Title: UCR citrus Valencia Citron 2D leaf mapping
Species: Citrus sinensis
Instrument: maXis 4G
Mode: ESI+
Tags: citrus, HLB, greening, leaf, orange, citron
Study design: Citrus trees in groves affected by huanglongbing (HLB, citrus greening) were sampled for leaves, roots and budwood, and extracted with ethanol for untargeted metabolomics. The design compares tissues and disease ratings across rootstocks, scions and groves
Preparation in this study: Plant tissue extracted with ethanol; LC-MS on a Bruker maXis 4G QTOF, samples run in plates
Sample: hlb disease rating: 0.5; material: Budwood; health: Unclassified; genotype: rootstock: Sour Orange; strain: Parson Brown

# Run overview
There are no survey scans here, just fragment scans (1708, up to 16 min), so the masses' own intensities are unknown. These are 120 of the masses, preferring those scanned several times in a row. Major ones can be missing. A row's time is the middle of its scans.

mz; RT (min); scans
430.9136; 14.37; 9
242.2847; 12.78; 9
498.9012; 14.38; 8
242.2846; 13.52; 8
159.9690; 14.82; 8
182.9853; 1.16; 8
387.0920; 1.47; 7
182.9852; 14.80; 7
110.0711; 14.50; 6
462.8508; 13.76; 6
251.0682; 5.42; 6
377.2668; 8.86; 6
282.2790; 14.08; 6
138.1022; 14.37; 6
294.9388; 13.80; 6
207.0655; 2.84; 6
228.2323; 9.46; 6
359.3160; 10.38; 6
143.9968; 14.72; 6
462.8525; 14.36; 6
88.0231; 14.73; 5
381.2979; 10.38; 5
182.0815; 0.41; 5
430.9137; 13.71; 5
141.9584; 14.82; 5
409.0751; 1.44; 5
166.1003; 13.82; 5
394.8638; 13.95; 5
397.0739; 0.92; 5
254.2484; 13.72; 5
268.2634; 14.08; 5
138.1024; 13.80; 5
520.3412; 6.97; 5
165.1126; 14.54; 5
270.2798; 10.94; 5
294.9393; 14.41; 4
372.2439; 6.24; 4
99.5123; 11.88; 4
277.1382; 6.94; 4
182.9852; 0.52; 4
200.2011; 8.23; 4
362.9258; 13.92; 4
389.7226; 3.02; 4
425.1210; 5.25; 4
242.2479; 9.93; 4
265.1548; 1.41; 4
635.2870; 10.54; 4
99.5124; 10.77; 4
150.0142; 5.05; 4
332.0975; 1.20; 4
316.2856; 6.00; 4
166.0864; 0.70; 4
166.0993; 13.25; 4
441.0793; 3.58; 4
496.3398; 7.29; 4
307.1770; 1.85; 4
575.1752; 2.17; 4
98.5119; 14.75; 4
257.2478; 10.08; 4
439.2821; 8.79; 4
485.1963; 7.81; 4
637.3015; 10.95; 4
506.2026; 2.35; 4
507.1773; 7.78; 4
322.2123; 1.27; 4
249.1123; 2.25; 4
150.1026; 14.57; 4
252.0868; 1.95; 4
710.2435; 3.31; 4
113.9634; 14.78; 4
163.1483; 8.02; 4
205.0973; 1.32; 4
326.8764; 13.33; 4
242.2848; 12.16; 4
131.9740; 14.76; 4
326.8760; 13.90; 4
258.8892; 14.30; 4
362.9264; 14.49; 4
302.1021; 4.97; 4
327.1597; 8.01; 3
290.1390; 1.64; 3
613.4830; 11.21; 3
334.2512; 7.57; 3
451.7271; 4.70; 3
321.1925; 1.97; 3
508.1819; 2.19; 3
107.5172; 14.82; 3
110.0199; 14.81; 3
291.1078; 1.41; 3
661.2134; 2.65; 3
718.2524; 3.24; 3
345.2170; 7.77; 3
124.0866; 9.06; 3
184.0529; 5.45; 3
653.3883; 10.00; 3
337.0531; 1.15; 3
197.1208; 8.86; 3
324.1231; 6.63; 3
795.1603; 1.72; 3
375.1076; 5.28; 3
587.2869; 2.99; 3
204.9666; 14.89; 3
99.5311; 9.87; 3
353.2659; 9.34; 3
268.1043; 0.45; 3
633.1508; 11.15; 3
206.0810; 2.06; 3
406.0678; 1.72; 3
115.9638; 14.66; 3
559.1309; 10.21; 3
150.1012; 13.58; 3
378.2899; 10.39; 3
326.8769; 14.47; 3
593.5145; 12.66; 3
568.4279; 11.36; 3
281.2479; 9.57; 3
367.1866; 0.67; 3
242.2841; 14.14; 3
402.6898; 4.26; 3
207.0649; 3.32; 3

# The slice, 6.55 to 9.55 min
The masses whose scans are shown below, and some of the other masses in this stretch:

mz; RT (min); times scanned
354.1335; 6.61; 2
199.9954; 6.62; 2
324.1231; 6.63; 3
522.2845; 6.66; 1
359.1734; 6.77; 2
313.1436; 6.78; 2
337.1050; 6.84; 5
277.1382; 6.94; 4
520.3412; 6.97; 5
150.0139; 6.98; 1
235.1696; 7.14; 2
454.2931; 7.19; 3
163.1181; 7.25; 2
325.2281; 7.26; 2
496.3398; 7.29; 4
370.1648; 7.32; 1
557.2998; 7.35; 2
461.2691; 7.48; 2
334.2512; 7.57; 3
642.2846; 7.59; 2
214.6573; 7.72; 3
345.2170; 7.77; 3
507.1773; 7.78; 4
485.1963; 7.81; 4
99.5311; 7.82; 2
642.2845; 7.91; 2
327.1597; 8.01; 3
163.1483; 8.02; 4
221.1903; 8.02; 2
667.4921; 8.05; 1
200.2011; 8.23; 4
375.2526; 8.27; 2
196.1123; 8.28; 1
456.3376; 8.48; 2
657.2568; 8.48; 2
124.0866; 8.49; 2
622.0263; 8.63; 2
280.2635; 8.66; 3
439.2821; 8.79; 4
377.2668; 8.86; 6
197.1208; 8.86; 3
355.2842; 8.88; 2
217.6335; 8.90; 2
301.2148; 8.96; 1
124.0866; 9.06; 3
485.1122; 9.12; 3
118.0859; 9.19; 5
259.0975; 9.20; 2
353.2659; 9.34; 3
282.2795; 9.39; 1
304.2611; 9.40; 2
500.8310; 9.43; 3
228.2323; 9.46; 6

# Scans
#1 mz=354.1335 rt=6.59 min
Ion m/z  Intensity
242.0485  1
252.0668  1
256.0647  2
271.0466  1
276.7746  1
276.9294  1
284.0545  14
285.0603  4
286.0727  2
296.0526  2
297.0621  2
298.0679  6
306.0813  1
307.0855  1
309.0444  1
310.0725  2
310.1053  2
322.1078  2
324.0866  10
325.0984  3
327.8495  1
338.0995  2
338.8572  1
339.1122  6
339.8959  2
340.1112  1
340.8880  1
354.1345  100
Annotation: Tentative composition C20H20NO5+.
Peak formulas, by exact mass: 354.1345 C20H20NO5+ (precursor) | 338.0995 C19H16NO5+ (loss of CH4) | 324.0866 C18H14NO5+ (loss of C2H6) | 322.1078 C19H16NO4+ (loss of CH4O) | 310.1053 C18H16NO4+ (loss of C2H4O) | 310.0725 C17H12NO5+ (loss of C3H8) | 296.0526 C16H10NO5+ (loss of C4H10) | 286.0727 C15H12NO5+ (loss of C5H8) | 284.0545 C15H10NO5+ (loss of C5H10) | 252.0668 C15H10NO3+

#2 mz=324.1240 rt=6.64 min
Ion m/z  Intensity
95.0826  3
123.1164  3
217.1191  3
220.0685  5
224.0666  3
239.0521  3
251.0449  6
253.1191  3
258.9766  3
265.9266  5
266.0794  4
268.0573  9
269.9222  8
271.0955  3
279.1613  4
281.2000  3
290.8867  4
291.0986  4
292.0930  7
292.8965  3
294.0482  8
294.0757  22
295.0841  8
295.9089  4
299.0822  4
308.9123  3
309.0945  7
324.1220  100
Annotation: Tentative composition C19H18NO4+.

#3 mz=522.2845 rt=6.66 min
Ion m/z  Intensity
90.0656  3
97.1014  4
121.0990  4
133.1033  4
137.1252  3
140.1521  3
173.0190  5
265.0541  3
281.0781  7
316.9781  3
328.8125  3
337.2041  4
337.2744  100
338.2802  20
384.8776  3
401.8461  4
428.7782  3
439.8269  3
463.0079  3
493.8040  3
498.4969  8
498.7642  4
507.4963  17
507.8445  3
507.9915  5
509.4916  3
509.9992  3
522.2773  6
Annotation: Tentative composition C24H45NO9P+. Class: Glycerophospholipids.
Peak formulas, by exact mass: 522.2773 C24H45NO9P+ (precursor) | 337.2744 C21H37O3+

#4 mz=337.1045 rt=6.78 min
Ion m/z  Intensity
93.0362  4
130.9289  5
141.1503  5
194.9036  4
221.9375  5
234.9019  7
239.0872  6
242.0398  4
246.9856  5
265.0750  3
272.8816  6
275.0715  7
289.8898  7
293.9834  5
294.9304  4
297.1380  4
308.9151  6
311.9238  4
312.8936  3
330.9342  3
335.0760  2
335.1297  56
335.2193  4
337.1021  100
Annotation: Tentative composition C18H18NaO5+. This scan alone may not settle the call.

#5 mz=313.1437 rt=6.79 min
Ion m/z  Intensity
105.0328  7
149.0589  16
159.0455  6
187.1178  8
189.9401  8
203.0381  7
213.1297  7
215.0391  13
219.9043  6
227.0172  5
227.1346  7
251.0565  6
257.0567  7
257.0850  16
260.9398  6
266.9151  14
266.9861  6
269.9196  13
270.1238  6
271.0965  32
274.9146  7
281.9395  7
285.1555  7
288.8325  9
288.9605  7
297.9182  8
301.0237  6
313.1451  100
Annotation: Tentative composition C19H21O4+.

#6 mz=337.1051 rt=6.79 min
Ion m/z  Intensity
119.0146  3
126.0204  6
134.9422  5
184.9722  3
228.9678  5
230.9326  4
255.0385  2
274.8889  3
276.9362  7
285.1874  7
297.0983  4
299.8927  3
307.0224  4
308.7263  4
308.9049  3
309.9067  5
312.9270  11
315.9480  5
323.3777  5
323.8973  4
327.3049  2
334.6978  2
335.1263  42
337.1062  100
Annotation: Tentative composition C20H17O5+. This scan alone may not settle the call.

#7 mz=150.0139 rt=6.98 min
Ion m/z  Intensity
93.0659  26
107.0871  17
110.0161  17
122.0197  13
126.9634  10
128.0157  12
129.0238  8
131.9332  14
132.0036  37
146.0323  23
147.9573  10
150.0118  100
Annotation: Mass differences fit H2O to 132.0036, CO to 122.0197.

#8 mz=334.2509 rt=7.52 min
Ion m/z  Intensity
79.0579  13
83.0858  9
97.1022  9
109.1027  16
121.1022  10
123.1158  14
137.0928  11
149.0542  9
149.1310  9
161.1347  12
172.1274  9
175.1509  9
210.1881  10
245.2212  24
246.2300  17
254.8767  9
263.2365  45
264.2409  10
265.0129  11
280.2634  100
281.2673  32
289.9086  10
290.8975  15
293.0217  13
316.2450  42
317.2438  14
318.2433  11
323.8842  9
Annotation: Low-mass fragments fit 121.1022 C9H13+, 97.1022 C7H13+, 83.0858 C6H11+.

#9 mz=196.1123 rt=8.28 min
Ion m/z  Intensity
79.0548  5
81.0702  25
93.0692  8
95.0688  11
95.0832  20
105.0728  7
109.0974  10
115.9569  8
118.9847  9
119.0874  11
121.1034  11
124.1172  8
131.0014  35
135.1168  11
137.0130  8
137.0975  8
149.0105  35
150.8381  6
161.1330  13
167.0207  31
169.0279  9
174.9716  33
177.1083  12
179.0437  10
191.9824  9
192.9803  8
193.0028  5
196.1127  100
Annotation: No annotation.

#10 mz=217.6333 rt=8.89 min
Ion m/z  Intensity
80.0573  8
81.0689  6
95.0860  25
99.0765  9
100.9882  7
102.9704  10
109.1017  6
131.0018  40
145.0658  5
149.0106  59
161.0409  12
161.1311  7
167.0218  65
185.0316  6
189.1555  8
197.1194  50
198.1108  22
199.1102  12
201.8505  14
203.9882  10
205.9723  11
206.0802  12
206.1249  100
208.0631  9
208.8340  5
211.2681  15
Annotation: Unknown.

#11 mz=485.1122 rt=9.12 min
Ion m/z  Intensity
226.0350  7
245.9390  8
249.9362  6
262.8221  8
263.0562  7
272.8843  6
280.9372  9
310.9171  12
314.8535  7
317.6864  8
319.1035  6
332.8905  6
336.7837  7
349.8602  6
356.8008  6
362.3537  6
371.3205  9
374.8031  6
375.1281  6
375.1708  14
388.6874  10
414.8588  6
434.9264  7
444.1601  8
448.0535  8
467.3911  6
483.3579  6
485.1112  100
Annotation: Tentative composition C23H21F3N2NaO3S+. Another ion of the same compound would help confirm this.

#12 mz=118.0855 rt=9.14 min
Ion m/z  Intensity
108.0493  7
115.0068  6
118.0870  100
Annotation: Tentative composition C5H12NO2+. This scan alone may not settle the call.

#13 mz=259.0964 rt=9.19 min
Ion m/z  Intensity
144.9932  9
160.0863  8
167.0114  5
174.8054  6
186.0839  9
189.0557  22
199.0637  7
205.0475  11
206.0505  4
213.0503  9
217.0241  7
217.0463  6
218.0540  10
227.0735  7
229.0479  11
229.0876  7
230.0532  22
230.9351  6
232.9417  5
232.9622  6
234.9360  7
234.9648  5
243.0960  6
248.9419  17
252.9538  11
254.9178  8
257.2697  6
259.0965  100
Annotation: Tentative composition C15H15O4+.

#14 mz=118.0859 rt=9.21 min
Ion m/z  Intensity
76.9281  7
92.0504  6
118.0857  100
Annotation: Composition C5H12NO2+; not identified further. This scan alone may not settle the call.

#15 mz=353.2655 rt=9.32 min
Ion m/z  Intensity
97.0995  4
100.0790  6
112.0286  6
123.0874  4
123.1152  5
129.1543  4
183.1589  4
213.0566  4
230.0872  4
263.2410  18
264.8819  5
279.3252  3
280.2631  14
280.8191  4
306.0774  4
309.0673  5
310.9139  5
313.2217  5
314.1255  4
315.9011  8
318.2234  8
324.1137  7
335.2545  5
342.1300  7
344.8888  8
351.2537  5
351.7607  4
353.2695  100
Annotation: Composition C19H38NaO4+; not identified further. Another ion of the same compound would help confirm this.

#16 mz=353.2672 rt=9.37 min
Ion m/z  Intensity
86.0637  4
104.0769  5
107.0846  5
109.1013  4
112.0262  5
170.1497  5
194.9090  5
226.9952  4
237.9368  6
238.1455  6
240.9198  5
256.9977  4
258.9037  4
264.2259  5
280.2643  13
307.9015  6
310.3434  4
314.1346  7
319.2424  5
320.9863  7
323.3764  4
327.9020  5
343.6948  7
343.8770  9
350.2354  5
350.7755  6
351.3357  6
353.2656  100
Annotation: Composition C19H38NaO4+; not identified further. Another ion of the same compound would help confirm this.

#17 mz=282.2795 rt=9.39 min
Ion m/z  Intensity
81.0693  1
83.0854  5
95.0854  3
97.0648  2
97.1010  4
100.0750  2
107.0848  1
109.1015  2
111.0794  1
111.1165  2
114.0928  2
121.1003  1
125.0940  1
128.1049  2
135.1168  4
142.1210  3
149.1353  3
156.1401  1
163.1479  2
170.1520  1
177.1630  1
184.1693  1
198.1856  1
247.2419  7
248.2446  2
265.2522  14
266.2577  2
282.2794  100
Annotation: A weak lead: FA 18:1 amide, C18H35NO, [M+H]+.
Peak formulas, by exact mass: 282.2794 C18H36NO+ (precursor) | 265.2522 C18H33O+ (loss of NH3) | 247.2419 C18H31+ (loss of H2O + NH3) | 198.1856 C12H24NO+ (loss of C6H12) | 184.1693 C11H22NO+ (loss of C7H14) | 142.1210 C8H16NO+ | 135.1168 C10H15+ | 121.1003 C9H13+ | 111.1165 C8H15+ | 111.0794 C7H11O+ | 109.1015 C8H13+ | 107.0848 C8H11+ | 100.0750 C5H10NO+ | 97.1010 C7H13+ | 97.0648 C6H9O+ | 95.0854 C7H11+ | 83.0854 C6H11+ | 81.0693 C6H9+

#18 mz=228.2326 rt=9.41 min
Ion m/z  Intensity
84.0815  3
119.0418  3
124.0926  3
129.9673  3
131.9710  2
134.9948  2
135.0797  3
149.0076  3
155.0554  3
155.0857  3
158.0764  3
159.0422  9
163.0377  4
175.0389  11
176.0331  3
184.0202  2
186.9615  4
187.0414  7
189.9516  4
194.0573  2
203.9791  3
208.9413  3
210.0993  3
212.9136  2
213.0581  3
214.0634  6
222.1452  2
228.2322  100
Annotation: Tentative composition C14H30NO+. This scan alone may not settle the call.

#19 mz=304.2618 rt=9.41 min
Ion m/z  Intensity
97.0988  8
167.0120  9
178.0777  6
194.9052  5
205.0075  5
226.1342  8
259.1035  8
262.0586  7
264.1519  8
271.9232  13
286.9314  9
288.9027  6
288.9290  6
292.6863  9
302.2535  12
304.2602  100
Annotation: Elutes with scan 17, and together they fit one molecule, C18H35NO, as [M+H]+ there and [M+Na]+ here. The ion is then C18H35NNaO+.

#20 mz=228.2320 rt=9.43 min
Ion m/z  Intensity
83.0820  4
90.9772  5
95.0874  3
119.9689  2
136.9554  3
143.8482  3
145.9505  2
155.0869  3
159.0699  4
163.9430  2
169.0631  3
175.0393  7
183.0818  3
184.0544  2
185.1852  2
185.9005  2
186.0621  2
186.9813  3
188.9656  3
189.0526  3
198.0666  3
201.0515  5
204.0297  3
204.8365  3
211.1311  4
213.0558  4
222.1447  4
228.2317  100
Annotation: Tentative composition C14H30NO+. This scan alone may not settle the call.

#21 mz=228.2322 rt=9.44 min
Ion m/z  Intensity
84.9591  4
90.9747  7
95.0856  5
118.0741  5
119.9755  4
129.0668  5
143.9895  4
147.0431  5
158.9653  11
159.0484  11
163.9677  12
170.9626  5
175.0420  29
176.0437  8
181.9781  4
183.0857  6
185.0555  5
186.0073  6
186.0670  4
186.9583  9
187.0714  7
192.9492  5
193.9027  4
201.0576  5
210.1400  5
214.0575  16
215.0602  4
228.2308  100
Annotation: Tentative composition C14H30NO+. This scan alone may not settle the call.

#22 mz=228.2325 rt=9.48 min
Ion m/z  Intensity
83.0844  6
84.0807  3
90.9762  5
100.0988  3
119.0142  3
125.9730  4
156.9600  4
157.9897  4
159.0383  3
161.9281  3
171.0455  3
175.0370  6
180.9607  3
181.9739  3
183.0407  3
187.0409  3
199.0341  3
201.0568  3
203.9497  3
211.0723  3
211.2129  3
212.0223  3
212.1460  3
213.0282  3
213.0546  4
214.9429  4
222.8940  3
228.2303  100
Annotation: Tentative composition C14H30NO+.

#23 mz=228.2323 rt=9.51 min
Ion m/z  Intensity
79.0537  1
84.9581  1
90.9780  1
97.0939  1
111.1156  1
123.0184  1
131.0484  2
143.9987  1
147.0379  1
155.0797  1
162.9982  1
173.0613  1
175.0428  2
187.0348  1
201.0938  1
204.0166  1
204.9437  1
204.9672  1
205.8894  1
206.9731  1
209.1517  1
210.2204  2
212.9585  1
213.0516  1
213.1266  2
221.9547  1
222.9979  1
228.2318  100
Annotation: Tentative composition C14H30NO+.

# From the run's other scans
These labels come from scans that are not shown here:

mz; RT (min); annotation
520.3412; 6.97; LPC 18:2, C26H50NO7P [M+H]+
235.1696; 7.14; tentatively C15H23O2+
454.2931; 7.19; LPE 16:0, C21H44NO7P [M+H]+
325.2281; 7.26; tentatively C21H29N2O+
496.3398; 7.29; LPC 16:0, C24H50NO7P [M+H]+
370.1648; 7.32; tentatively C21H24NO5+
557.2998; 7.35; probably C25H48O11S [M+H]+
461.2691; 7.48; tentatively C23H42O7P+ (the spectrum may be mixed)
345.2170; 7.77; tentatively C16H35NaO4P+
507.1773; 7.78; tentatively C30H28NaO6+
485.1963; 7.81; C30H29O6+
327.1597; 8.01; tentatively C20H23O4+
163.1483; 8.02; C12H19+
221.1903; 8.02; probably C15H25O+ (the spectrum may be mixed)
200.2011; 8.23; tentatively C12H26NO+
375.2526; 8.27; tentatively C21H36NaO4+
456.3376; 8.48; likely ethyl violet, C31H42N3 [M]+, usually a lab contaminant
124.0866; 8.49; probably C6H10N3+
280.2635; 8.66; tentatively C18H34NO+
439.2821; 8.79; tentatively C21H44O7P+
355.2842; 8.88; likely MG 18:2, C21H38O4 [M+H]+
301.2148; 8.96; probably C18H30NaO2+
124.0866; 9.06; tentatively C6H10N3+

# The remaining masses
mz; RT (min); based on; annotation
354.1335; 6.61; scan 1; tentatively C20H20NO5+
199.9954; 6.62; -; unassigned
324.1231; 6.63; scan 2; tentatively C19H18NO4+
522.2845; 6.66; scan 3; tentatively C24H45NO9P+
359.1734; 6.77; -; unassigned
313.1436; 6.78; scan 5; tentatively C19H21O4+
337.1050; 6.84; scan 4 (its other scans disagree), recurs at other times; tentatively C18H18NaO5+ (perhaps background, or a peak's tail)
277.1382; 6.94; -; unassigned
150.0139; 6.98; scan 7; unassigned
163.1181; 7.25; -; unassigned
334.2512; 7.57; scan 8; unassigned
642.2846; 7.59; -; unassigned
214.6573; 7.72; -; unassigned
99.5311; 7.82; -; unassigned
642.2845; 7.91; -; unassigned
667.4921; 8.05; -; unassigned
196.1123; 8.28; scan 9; unassigned
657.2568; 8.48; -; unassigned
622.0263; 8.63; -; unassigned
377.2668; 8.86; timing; probably [M+Na]+ of the molecule that gives 355.2842 (likely MG 18:2)
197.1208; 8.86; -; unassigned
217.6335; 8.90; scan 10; unassigned
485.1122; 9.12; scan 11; tentatively C23H21F3N2NaO3S+
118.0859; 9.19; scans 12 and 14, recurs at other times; tentatively C5H12NO2+ (perhaps background, or a peak's tail)
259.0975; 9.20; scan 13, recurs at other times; tentatively C15H15O4+ (perhaps background, or a peak's tail)
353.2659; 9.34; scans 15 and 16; probably C19H38NaO4+
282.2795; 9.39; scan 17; tentatively FA 18:1 amide, C18H35NO [M+H]+, usually a lab contaminant
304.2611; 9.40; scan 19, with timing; probably [M+Na]+ of the molecule that gives 282.2795 (tentatively FA 18:1 amide), usually a lab contaminant
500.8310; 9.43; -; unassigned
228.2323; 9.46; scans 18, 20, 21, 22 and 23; tentatively C14H30NO+

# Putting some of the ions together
- At 8.88 min, 2 masses probably come from one molecule, likely MG 18:2 (C21H38O4): 355.2842 [M+H]+ and 377.2668 [M+Na]+.
- At 9.39 min, 2 masses probably come from one molecule, tentatively FA 18:1 amide (C18H35NO), usually a lab contaminant: 282.2795 [M+H]+ and 304.2611 [M+Na]+.